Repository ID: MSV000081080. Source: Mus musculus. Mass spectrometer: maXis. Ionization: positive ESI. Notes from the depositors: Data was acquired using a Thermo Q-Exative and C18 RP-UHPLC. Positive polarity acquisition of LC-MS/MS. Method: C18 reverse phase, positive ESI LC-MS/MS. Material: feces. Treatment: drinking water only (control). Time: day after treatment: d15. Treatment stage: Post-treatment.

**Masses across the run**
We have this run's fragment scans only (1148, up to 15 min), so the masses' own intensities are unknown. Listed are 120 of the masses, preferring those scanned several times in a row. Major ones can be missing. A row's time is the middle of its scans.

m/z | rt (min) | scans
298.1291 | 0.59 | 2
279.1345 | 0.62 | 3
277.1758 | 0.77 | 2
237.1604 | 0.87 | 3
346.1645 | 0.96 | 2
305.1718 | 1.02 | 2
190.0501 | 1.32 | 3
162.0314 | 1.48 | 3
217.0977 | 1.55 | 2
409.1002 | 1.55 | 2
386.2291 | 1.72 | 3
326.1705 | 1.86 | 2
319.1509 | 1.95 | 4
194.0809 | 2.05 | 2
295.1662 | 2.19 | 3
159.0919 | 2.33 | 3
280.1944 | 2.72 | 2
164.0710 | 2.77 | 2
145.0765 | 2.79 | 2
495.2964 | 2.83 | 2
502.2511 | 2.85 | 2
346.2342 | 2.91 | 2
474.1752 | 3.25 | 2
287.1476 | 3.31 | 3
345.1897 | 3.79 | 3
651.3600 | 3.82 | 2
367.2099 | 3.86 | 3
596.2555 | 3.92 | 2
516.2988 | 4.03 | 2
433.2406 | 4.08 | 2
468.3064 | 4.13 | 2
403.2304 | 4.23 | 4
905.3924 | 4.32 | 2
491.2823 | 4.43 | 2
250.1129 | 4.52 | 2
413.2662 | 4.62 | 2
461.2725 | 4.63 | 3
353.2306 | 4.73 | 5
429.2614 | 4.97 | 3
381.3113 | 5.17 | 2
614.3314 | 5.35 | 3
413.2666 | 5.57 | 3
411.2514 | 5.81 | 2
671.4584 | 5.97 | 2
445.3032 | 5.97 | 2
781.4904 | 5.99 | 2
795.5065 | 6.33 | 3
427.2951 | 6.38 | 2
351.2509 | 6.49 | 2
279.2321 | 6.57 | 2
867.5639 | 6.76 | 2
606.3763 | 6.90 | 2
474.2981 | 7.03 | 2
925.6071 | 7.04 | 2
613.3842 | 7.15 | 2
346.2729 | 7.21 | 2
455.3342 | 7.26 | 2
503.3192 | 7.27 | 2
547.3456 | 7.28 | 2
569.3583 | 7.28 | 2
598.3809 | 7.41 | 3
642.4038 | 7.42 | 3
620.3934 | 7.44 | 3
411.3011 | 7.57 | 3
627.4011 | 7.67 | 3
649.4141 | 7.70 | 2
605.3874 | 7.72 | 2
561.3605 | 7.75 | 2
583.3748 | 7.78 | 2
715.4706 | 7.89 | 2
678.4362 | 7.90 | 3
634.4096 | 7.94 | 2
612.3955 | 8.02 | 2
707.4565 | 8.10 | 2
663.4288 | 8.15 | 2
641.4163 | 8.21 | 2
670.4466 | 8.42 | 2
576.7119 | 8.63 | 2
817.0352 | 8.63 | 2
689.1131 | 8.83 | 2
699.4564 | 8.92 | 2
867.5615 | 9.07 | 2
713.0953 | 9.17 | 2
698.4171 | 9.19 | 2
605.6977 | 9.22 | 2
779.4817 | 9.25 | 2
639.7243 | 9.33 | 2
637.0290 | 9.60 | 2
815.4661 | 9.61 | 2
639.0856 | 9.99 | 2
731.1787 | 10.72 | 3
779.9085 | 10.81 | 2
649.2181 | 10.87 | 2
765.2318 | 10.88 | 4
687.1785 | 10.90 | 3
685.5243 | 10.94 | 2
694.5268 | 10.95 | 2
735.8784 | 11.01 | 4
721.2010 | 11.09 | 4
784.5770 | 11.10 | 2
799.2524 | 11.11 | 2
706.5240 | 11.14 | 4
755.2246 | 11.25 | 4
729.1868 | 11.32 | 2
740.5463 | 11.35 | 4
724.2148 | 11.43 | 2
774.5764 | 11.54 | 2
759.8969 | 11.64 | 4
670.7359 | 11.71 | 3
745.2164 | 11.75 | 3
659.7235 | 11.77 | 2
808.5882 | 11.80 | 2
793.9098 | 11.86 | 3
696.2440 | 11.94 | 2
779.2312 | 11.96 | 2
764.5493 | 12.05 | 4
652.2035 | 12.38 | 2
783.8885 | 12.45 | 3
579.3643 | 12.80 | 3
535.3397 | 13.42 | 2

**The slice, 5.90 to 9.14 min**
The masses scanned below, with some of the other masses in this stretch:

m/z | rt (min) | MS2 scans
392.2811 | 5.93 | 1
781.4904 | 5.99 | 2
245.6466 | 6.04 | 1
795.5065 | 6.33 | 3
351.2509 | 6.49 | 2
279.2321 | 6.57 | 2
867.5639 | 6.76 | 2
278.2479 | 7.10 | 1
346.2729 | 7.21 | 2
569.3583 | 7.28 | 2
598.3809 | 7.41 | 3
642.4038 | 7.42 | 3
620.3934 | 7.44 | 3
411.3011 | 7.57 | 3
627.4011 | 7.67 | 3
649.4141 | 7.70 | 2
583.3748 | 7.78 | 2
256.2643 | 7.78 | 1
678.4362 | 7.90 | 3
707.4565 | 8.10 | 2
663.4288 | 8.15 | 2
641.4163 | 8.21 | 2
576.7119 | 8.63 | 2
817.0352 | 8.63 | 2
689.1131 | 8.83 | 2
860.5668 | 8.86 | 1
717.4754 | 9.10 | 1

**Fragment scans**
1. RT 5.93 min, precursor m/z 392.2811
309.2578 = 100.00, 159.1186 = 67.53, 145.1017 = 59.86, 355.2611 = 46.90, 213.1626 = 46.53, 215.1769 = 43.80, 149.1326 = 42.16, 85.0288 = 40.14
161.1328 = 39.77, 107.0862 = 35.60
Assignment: Best ion formula, uncertain: C23H38NO4+. Much of the strong signal is not assigned to this ion.

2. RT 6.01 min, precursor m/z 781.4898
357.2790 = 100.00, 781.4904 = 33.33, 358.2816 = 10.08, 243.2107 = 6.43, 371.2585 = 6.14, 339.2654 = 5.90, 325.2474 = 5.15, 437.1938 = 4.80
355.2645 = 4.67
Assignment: Best ion formula, uncertain: C46H69O10+.
Peak formulas, by exact mass: 243.2107 C18H27+ | 339.2654 C24H35O+ | 355.2645 C24H35O2+ | 357.2790 C24H37O2+ | 371.2585 C24H35O3+ | 437.1938 C26H29O6+ | 781.4904 C46H69O10+ precursor

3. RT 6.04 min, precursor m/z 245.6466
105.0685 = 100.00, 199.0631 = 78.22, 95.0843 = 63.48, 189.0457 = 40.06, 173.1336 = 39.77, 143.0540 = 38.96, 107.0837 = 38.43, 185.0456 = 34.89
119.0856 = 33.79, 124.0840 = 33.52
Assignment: Unassigned.

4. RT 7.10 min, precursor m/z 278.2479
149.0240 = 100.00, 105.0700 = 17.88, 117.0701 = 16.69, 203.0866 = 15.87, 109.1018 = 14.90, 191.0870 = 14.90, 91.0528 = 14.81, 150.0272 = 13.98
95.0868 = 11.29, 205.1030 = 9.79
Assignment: Best ion formula, uncertain: C18H32NO+. Much of the strong signal is not assigned to this ion.

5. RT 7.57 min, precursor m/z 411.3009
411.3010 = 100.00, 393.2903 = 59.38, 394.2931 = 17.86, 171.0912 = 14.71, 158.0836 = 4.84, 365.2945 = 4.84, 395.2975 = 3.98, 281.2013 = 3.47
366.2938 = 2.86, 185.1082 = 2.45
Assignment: Ion C26H39N2O2+, likely [M+H]+ of C26H38N2O2; structure open.
Peak formulas, by exact mass: 171.0912 C11H11N2+ | 185.1082 C12H13N2+ | 281.2013 C19H25N2+ loss of C7H14O2 | 365.2945 C25H37N2+ loss of CH2O2 | 393.2903 C26H37N2O+ loss of H2O | 411.3010 C26H39N2O2+ precursor

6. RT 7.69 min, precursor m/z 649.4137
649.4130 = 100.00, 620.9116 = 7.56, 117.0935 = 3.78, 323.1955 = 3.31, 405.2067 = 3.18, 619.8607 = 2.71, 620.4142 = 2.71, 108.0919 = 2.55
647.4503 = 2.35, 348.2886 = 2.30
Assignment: No confident match or formula.

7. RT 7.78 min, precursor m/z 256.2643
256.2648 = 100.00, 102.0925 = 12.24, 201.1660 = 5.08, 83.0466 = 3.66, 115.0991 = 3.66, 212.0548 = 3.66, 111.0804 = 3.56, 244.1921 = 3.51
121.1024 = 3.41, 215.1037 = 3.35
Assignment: By mass alone: 102.0925 C5H12NO+.

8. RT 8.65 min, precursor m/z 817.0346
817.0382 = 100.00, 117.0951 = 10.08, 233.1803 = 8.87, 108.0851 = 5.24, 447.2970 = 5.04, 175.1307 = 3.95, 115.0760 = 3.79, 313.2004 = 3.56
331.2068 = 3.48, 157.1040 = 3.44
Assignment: Unassigned.

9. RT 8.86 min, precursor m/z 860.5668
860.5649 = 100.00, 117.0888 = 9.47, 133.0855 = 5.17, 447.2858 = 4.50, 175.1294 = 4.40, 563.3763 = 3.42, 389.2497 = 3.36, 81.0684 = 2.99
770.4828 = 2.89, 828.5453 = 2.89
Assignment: Mass differences fit CH4O to 828.5453.

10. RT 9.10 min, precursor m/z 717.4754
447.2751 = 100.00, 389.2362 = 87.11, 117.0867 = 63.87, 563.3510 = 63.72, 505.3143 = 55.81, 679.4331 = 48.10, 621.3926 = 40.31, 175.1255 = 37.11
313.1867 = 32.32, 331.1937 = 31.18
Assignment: Best ion formula, uncertain: C36H70NaO12+. This spectrum alone may not be enough to confirm it. Much of the strong signal is not assigned to this ion.

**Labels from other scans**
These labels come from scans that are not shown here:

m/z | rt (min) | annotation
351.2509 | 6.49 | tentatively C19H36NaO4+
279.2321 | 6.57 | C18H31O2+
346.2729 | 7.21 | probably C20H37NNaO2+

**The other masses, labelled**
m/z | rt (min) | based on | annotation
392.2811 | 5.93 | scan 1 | tentatively C23H38NO4+ (the spectrum may be mixed)
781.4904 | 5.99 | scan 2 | tentatively C46H69O10+
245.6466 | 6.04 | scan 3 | unknown
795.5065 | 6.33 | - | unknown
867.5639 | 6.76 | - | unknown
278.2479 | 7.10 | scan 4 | tentatively C18H32NO+ (the spectrum may be mixed)
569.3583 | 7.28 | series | likely an ethoxylated polymer, one of a series with steps of C2H4O
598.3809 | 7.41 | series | likely an ethoxylated polymer, one of a series with steps of C2H4O
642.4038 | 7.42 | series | likely an ethoxylated polymer, one of a series with steps of C2H4O
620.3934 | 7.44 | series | likely an ethoxylated polymer, one of a series with steps of C2H4O
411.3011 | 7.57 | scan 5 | probably C26H38N2O2 [M+H]+
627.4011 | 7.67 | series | likely an ethoxylated polymer, one of a series with steps of C2H4O
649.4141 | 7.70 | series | likely an ethoxylated polymer, one of a series with steps of C2H4O
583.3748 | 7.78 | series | likely an ethoxylated polymer, one of a series with steps of C2H4O
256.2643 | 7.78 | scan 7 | unknown
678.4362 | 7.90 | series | likely an ethoxylated polymer, one of a series with steps of C2H4O
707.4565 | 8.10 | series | likely an ethoxylated polymer, one of a series with steps of C2H4O
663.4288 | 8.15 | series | likely an ethoxylated polymer, one of a series with steps of C2H4O
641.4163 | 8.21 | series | likely an ethoxylated polymer, one of a series with steps of C2H4O
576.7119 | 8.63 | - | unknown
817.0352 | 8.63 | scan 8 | unknown
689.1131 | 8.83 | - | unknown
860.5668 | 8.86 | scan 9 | unknown
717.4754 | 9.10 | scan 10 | tentatively C36H70NaO12+ (the spectrum may be mixed)